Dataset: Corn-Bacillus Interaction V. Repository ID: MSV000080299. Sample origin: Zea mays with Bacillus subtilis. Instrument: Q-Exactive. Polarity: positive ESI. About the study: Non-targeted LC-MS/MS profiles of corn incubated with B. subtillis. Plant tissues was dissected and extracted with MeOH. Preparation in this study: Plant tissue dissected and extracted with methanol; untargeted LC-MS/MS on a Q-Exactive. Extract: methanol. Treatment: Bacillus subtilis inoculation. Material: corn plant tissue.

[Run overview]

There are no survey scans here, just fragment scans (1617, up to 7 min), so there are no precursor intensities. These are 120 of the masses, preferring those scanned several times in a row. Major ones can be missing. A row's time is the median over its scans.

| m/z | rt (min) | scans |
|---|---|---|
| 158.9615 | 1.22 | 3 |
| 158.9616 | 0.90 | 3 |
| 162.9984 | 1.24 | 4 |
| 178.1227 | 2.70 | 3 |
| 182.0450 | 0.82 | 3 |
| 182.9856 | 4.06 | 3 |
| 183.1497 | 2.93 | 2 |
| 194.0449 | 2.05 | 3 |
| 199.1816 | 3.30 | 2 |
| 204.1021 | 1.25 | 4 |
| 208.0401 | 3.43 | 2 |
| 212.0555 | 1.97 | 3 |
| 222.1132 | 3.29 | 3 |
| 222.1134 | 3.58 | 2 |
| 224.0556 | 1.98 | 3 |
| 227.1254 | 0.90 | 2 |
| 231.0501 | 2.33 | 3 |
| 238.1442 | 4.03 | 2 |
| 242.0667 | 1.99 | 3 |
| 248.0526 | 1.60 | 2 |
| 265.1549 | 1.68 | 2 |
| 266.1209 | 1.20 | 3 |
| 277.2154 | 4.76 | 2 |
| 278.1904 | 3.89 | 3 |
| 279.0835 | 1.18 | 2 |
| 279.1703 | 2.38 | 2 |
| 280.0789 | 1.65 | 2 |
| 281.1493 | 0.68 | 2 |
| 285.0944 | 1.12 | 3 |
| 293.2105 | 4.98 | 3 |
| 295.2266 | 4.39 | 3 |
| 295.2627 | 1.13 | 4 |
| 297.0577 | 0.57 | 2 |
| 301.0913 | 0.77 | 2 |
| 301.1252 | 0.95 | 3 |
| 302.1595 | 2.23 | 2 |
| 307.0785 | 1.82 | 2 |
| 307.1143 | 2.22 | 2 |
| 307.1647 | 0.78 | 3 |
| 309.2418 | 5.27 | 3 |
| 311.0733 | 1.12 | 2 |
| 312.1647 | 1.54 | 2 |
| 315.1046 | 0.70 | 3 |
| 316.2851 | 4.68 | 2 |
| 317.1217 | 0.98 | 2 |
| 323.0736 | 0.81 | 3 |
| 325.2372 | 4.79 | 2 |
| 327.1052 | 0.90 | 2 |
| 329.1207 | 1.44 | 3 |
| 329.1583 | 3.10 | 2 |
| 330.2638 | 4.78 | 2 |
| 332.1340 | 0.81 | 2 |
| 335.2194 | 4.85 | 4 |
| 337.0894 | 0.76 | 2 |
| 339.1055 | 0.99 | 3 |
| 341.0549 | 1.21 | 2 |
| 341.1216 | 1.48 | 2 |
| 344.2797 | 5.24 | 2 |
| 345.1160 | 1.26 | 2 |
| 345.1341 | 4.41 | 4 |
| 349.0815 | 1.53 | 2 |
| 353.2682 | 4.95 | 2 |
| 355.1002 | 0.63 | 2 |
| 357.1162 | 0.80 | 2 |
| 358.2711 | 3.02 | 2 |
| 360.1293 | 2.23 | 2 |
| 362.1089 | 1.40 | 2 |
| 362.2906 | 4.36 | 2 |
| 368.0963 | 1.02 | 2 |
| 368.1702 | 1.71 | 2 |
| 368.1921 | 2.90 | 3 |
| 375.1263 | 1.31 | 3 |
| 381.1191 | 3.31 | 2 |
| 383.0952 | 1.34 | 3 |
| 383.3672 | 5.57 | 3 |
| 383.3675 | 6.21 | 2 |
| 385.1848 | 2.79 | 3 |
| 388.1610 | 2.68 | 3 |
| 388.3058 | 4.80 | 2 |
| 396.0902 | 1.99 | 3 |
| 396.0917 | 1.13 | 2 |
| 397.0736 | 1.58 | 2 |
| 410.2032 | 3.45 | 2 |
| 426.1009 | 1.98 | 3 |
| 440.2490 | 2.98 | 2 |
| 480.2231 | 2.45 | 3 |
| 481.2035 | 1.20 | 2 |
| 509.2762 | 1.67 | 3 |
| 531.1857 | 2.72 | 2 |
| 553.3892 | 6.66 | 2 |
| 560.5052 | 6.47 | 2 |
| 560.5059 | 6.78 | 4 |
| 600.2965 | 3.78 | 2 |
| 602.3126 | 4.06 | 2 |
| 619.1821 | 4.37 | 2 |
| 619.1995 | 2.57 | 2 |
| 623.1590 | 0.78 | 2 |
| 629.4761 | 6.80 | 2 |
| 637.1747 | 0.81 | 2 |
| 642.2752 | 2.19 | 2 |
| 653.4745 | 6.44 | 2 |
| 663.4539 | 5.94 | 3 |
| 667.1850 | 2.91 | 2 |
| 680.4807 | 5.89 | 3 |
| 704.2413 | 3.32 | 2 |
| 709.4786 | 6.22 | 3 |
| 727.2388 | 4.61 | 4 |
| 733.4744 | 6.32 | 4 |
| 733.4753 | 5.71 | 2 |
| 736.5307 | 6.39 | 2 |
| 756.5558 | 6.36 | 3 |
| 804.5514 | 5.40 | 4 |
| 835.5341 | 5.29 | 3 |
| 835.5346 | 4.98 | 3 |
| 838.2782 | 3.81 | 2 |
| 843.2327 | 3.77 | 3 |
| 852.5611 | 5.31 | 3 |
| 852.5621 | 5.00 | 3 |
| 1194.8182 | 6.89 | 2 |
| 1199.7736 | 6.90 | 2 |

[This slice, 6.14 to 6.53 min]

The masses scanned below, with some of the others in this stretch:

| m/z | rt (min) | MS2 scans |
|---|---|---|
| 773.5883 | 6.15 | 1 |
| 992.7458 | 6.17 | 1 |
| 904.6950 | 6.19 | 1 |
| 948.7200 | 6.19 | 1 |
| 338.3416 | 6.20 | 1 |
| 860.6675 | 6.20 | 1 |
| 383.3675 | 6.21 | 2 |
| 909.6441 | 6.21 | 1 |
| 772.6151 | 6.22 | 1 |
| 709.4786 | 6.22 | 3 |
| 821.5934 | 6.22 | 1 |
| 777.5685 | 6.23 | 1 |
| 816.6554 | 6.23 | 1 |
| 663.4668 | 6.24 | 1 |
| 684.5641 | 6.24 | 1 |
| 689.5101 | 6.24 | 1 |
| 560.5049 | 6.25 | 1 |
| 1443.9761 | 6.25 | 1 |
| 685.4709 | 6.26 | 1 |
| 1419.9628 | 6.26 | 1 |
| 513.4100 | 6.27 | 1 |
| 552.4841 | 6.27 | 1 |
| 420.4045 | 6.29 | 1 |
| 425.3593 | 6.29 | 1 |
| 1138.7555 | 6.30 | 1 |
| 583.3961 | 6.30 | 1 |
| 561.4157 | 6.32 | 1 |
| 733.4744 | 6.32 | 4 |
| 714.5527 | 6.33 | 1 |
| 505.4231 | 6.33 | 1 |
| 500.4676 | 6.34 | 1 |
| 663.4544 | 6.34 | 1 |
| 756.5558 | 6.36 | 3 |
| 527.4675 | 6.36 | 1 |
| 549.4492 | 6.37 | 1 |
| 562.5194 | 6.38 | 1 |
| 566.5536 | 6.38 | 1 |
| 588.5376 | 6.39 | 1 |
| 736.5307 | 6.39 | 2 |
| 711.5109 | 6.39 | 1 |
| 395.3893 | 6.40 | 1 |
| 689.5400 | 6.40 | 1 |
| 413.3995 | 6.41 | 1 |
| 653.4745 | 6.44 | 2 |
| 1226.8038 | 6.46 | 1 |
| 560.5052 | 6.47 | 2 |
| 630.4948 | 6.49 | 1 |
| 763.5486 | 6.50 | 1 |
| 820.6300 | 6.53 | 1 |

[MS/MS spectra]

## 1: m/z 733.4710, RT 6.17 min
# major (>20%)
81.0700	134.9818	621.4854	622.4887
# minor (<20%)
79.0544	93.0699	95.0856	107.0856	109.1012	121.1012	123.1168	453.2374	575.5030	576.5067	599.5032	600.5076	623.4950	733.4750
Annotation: Small ions: 123.1168 C9H15+, 109.1012 C8H13+, 95.0856 C7H11+, 93.0699 C7H9+, 81.0700 C6H9+, 79.0544 C6H7+. No confident formula. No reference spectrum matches.

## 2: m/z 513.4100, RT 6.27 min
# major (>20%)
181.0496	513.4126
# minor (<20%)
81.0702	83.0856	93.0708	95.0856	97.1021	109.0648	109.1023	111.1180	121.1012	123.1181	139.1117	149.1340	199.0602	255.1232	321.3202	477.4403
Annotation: Ion formula probably C28H58NaO6+. This ion alone may not settle the call.

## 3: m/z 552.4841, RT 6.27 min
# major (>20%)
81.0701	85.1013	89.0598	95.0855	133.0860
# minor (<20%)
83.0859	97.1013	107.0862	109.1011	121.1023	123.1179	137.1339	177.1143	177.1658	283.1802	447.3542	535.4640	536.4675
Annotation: [M+NH4]+ of C30H62O7; a weak lead is CCCCCCCCCCCCCCCCCCOCCOCCOCCOCCOCCOCCO or something close to it. Likely class: Organooxygen compounds.
Assigned peaks:
- 81.0701: C6H9+
- 83.0859: C6H11+
- 85.1013: C6H13+
- 95.0855: C7H11+
- 97.1013: C7H13+
- 107.0862: C8H11+
- 109.1011: C8H13+

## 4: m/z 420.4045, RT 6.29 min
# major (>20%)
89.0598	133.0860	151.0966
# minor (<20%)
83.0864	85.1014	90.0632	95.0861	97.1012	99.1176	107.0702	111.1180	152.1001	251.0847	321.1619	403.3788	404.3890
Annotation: [M+NH4]+ of C24H50O4; a weak lead is 2-[2-(2-octadecoxyethoxy)ethoxy]ethanol, CCCCCCCCCCCCCCCCCCOCCOCCOCCO or something close to it. Likely class: Organooxygen compounds.
Assigned peaks:
- 85.1014: C6H13+
- 97.1012: C7H13+
- 107.0702: C4H11O3+
- 151.0966: C6H15O4+
- 403.3788: C24H51O4+ (loss of NH3)

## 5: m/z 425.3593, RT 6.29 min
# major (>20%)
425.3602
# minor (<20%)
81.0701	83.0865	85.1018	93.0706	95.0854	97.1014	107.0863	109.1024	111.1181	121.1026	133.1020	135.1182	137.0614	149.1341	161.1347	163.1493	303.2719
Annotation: Elutes with scan 4, and the two masses fit one molecule, C24H50O4, as [M+NH4]+ there and [M+Na]+ here. That would make the ion C24H50NaO4+.
Assigned peaks:
- 81.0701: C6H9+
- 83.0865: C6H11+
- 85.1018: C6H13+
- 93.0706: C7H9+
- 95.0854: C7H11+
- 97.1014: C7H13+
- 107.0863: C8H11+
- 133.1020: C10H13+
- 425.3602: precursor

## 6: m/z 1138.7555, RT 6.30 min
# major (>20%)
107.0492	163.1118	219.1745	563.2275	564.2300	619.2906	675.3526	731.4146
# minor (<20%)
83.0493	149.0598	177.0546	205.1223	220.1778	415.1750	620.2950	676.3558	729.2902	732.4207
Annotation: Ion formula probably C69H104NO12+.
Assigned peaks:
- 83.0493: C5H7O+
- 107.0492: C7H7O+
- 149.0598: C9H9O2+
- 163.1118: C11H15O+
- 177.0546: C10H9O3+
- 205.1223: C13H17O2+
- 219.1745: C15H23O+
- 415.1750: C23H27O7+
- 675.3526: C40H51O9+
- 729.2902: C41H45O12+
- 731.4146: C44H59O9+
Ranked candidates for C69H100O12 [M+NH4]+:
- CC(C)(C)c1cc(CCC(=O)OC(OC(=O)CCc2cc(C(C)(C)C)c(O)c(C(C)(C)C)c2)(OC(=O)CCc2cc(C(C)(C)C)c(O)c(C(C)(C)C)c2)OC(=O)CCc2cc(C(C)(C)C)c(O)c(C(C)(C)C)c2)cc(C(C)(C)C)c1O: 0.11
- CC(C)(C)c1cc(CCC(=O)OCC(COC(=O)CCc2cc(C(C)(C)C)c(O)c(C(C)(C)C)c2)(COC(=O)CCc2cc(C(C)(C)C)c(O)c(C(C)(C)C)c2)COC(=O)CCc2cc(C(C)(C)C)c(O)c(C(C)(C)C)c2)ccc1O: 0.09
- not listed: 0.80

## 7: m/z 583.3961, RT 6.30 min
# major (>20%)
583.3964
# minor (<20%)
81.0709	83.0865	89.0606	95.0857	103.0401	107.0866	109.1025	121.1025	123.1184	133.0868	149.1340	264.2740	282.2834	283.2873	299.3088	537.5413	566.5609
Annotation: Ion formula probably C34H56NaO6+. This ion alone may not settle the call.

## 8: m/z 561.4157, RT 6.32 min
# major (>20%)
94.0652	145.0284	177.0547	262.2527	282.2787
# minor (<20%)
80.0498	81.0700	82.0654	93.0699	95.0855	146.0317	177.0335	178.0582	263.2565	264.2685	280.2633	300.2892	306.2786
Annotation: Likely formula C34H56O6 ([M+H]+, ion C34H57O6+).
Assigned peaks:
- 81.0700: C6H9+
- 95.0855: C7H11+
- 145.0284: C9H5O2+
- 177.0547: C10H9O3+

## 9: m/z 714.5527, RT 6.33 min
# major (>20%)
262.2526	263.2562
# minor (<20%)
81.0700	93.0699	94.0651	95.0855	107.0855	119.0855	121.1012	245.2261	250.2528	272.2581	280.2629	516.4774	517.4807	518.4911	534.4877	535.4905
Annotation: Tentatively the lipid HexCer 34:2;O3 (C40H75NO9, [M+H]+).
Assigned peaks:
- 81.0700: C6H9+
- 94.0651: C6H8N+
- 95.0855: C7H11+
- 121.1012: C9H13+
- 245.2261: C18H29+
- 250.2528: C17H32N+
- 262.2526: C18H32N+
- 272.2581: C16H34NO2+
- 280.2629: C18H34NO+
- 516.4774: C34H62NO2+ (loss of C6H14O7)
- 534.4877: C34H64NO3+ (loss of C6H12O6)

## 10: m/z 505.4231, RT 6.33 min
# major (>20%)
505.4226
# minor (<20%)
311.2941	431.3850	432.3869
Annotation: Likely formula C30H58O4 ([M+Na]+, ion C30H58NaO4+). This ion alone may not settle the call.
Assigned peaks:
- 311.2941: C20H39O2+ (loss of C10H19NaO2)
- 431.3850: C27H52NaO2+ (loss of C3H6O2)
- 505.4226: precursor

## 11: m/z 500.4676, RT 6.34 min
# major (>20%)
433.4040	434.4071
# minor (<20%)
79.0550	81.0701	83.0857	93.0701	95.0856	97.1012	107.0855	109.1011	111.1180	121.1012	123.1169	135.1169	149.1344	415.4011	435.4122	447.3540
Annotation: Appears at about the same time as scan 10, and the two masses fit one molecule, C30H58O4, as [M+Na]+ there and [M+NH4]+ here. So this ion is probably C30H62NO4+.
Assigned peaks:
- 81.0701: C6H9+
- 83.0857: C6H11+
- 93.0701: C7H9+
- 95.0856: C7H11+
- 97.1012: C7H13+
- 107.0855: C8H11+
- 109.1011: C8H13+
- 121.1012: C9H13+
- 123.1169: C9H15+
- 135.1169: C10H15+
- 433.4040: C29H53O2+

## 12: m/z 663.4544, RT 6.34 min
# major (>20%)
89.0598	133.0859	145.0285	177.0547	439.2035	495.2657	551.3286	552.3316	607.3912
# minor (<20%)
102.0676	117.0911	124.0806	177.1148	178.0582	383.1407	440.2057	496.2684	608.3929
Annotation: Composition C42H64O4P+; not identified further.

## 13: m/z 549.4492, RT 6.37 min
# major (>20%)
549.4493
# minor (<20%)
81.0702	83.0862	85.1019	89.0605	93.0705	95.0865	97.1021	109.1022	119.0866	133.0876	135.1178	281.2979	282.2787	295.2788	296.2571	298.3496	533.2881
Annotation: Likely formula C32H62O5 ([M+Na]+, ion C32H62NaO5+).

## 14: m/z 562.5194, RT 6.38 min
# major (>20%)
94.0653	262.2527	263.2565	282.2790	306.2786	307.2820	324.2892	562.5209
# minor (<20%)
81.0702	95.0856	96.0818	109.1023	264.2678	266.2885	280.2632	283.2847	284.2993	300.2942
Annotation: Probably Cer 36:3;O2, C36H67NO3, as [M+H]+.
Assigned peaks:
- 81.0702: C6H9+
- 94.0653: C6H8N+
- 95.0856: C7H11+
- 96.0818: C6H10N+
- 262.2527: C18H32N+
- 264.2678: C18H34N+
- 280.2632: C18H34NO+
- 282.2790: C18H36NO+
- 306.2786: C20H36NO+
- 324.2892: C20H38NO2+
- 562.5209: precursor

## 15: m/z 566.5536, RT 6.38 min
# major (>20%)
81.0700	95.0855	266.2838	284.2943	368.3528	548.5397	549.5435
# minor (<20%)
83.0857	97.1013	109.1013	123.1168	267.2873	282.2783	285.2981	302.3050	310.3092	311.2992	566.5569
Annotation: Likely formula C36H71NO3 ([M+H]+, ion C36H72NO3+). Likely class: Sphingolipids.
Assigned peaks:
- 81.0700: C6H9+
- 83.0857: C6H11+
- 95.0855: C7H11+
- 97.1013: C7H13+
- 109.1013: C8H13+
- 123.1168: C9H15+
- 266.2838: C18H36N+
- 282.2783: C18H36NO+
- 284.2943: C18H38NO+
- 302.3050: C18H40NO2+
- 310.3092: C20H40NO+
- 368.3528: C23H46NO2+ (loss of C13H26O)
- 548.5397: C36H70NO2+ (loss of H2O)
- 566.5569: precursor

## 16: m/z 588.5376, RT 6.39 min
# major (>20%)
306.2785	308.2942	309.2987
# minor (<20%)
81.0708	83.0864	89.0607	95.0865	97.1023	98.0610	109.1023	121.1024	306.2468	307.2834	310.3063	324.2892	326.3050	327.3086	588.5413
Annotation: Appears at about the same time as scan 15, and together they fit one molecule, C36H71NO3, as [M+H]+ there and [M+Na]+ here. Without that clue: Likely formula C38H69NO3 ([M+H]+, ion C38H70NO3+). This scan alone may not settle the call.
Assigned peaks:
- 95.0865: C7H11+
- 306.2785: C20H36NO+
- 308.2942: C20H38NO+
- 324.2892: C20H38NO2+
- 326.3050: C20H40NO2+
- 588.5413: precursor
Ranked candidates for C38H69NO3 [M+H]+:
- CCCCCC=CCC=CCCCCCCCC(=O)NCCOC(=O)CCCCCCCC=CCCCCCCCC (in silico): 0.10
- not listed: 0.90

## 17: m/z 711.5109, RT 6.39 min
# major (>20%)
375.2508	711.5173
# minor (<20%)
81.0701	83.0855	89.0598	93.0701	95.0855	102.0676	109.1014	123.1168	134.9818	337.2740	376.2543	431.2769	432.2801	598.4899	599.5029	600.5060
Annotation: Small ions: 123.1168 C9H15+, 109.1014 C8H13+, 95.0855 C7H11+, 93.0701 C7H9+, 89.0598 C4H9O2+, 81.0701 C6H9+. No confident formula. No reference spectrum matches.

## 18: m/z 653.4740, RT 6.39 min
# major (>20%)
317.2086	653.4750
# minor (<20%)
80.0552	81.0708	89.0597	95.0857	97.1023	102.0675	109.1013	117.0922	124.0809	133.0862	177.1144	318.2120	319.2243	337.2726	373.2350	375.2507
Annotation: Likely formula C39H66O6 ([M+Na]+, ion C39H66NaO6+).
Assigned peaks:
- 81.0708: C6H9+
- 95.0857: C7H11+
- 109.1013: C8H13+
- 317.2086: C18H30NaO3+
- 319.2243: C18H32NaO3+
- 373.2350: C21H34NaO4+
- 375.2507: C21H36NaO4+
- 653.4750: precursor

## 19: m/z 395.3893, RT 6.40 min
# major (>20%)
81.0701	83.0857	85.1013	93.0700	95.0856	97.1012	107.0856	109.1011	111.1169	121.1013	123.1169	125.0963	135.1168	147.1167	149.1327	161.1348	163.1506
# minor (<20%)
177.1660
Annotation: Composition C26H51O2+; not identified further. Likely class: Fatty Acyls.
Assigned peaks:
- 81.0701: C6H9+
- 83.0857: C6H11+
- 85.1013: C6H13+
- 93.0700: C7H9+
- 95.0856: C7H11+
- 97.1012: C7H13+
- 107.0856: C8H11+
- 109.1011: C8H13+
- 111.1169: C8H15+
- 121.1013: C9H13+
- 123.1169: C9H15+
- 125.0963: C8H13O+
- 135.1168: C10H15+
- 147.1167: C11H15+
- 149.1327: C11H17+

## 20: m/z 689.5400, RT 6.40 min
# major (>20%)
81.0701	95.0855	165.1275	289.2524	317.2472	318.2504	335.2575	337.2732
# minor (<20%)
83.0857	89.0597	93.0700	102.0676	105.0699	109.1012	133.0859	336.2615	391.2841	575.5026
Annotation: Small ions: 165.1275 C11H17O+, 133.0859 C6H13O3+, 109.1012 C8H13+, 105.0699 C8H9+, 95.0855 C7H11+, 93.0700 C7H9+, 89.0597 C4H9O2+, 83.0857 C6H11+, 81.0701 C6H9+. No confident formula. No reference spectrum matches.

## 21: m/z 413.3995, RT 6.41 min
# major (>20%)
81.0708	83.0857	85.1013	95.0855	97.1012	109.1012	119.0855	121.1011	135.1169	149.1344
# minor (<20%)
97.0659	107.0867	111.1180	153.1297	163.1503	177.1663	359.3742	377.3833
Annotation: Ion formula probably C26H53O3+. This ion alone may not settle the call.
Assigned peaks:
- 81.0708: C6H9+
- 83.0857: C6H11+
- 85.1013: C6H13+
- 95.0855: C7H11+
- 97.1012: C7H13+
- 109.1012: C8H13+
- 119.0855: C9H11+
- 121.1011: C9H13+
- 135.1169: C10H15+

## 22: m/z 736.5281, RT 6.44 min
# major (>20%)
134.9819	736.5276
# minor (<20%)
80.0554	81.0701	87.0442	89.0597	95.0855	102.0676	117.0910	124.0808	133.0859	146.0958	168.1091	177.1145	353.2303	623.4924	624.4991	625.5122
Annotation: Ion formula probably C42H75NO7P+. This ion alone may not settle the call.
Assigned peaks:
- 81.0701: C6H9+
- 87.0442: C4H7O2+
- 95.0855: C7H11+
- 117.0910: C6H13O2+
- 146.0958: C10H12N+
- 736.5276: precursor

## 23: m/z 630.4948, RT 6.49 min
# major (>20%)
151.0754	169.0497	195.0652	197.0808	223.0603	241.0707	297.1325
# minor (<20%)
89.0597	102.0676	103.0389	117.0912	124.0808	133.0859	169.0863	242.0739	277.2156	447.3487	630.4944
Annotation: Likely formula C35H64O8 ([M+NH4]+, ion C35H68NO8+).
Assigned peaks:
- 103.0389: C4H7O3+
- 117.0912: C6H13O2+
- 151.0754: C9H11O2+
- 169.0497: C8H9O4+
- 169.0863: C9H13O3+
- 195.0652: C10H11O4+
- 197.0808: C10H13O4+
- 223.0603: C11H11O5+
- 241.0707: C11H13O6+
- 277.2156: C18H29O2+
- 297.1325: C15H21O6+
- 630.4944: precursor

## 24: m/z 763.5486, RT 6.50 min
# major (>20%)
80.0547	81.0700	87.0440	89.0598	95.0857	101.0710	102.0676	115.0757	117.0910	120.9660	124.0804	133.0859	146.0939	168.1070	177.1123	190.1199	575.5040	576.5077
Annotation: Small ions: 133.0859 C6H13O3+, 117.0910 C6H13O2+, 115.0757 C6H11O2+, 101.0710 C4H9N2O+, 95.0857 C7H11+, 89.0598 C4H9O2+, 87.0440 C4H7O2+, 81.0700 C6H9+. No confident formula. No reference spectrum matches.

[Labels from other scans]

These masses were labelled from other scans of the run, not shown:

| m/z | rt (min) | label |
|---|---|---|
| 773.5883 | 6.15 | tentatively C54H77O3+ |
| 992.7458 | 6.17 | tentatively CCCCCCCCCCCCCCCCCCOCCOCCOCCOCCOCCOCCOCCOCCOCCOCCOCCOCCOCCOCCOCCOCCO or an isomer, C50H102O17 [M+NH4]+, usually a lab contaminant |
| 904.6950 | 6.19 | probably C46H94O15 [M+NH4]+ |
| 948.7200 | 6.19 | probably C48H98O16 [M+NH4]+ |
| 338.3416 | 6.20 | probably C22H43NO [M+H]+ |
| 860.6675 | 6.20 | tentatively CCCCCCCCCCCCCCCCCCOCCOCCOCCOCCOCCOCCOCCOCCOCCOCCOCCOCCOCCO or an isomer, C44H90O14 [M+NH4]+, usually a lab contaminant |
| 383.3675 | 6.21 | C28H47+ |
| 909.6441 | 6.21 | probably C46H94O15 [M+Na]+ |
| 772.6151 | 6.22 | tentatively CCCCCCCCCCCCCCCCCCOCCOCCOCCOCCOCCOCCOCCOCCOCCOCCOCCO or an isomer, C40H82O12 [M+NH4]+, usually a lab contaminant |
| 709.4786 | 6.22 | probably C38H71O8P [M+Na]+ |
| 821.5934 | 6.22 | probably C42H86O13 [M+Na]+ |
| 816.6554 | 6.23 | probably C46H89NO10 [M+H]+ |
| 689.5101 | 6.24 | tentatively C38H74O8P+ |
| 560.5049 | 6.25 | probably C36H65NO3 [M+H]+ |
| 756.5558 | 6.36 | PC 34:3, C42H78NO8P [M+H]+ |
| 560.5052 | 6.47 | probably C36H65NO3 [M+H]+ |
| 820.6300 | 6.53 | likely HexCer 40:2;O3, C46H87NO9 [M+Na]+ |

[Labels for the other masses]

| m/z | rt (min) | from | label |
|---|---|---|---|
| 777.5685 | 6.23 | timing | probably [M+Na]+ of the molecule that gives 772.6151 (C40H82O12), usually a lab contaminant |
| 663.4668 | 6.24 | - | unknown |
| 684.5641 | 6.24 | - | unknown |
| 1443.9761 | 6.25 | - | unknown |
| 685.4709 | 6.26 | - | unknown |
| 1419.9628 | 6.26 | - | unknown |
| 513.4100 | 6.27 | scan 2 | tentatively C28H58NaO6+ |
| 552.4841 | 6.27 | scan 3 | tentatively CCCCCCCCCCCCCCCCCCOCCOCCOCCOCCOCCOCCO or an isomer, C30H62O7 [M+NH4]+, usually a lab contaminant |
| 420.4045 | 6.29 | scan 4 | tentatively 2-[2-(2-octadecoxyethoxy)ethoxy]ethanol or an isomer, C24H50O4 [M+NH4]+, usually a lab contaminant |
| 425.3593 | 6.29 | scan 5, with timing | probably [M+Na]+ of the molecule that gives 420.4045 (tentatively 2-[2-(2-octadecoxyethoxy)ethoxy]ethanol or an isomer), usually a lab contaminant |
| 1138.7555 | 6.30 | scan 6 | tentatively C69H104NO12+ |
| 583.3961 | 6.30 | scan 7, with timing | probably [M+Na]+ of the molecule that gives 561.4157 (C34H56O6) |
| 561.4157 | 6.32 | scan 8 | probably C34H56O6 [M+H]+ |
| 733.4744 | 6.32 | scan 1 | unknown |
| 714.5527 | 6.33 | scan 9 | tentatively HexCer 34:2;O3, C40H75NO9 [M+H]+ |
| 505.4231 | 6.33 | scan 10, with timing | probably [M+Na]+ of the molecule that gives 500.4676 (C30H58O4) |
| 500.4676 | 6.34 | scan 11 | probably C30H58O4 [M+NH4]+ |
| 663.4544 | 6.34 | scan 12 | probably C42H64O4P+ |
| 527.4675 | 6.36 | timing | probably [M+H]+ of the molecule that gives 549.4492 (C32H62O5) |
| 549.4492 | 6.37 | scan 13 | probably C32H62O5 [M+Na]+ |
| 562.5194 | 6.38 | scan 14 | likely Cer 36:3;O2, C36H67NO3 [M+H]+ |
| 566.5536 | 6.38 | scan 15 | probably C36H71NO3 [M+H]+ |
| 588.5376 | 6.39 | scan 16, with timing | probably C38H69NO3 [M+H]+, though it may just be [M+Na]+ of the molecule that gives 566.5536 (C36H71NO3) |
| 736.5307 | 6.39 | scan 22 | tentatively C42H75NO7P+ |
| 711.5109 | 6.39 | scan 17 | unknown |
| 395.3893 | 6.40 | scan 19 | C26H51O2+ |
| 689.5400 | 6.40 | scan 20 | unknown |
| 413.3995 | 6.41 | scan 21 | tentatively C26H53O3+ |
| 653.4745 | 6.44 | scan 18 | probably C39H66O6 [M+Na]+ |
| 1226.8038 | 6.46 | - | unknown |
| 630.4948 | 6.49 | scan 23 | probably C35H64O8 [M+NH4]+ |
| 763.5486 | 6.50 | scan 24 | unknown |

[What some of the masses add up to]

- At 6.22 min, 2 masses probably come from one molecule, tentatively CCCCCCCCCCCCCCCCCCOCCOCCOCCOCCOCCOCCOCCOCCOCCOCCOCCO or an isomer (C40H82O12), usually a lab contaminant: 772.6151 [M+NH4]+ and 777.5685 [M+Na]+.
- At 6.29 min, 2 masses probably come from one molecule, tentatively 2-[2-(2-octadecoxyethoxy)ethoxy]ethanol or an isomer (C24H50O4), usually a lab contaminant: 420.4045 [M+NH4]+ and 425.3593 [M+Na]+.
- At 6.32 min, 2 masses probably come from one molecule, C34H56O6: 561.4157 [M+H]+ and 583.3961 [M+Na]+.
- At 6.34 min, 2 masses probably come from one molecule, C30H58O4: 500.4676 [M+NH4]+ and 505.4231 [M+Na]+.
- At 6.37 min, 2 masses probably come from one molecule, C32H62O5: 549.4492 [M+Na]+ and 527.4675 [M+H]+.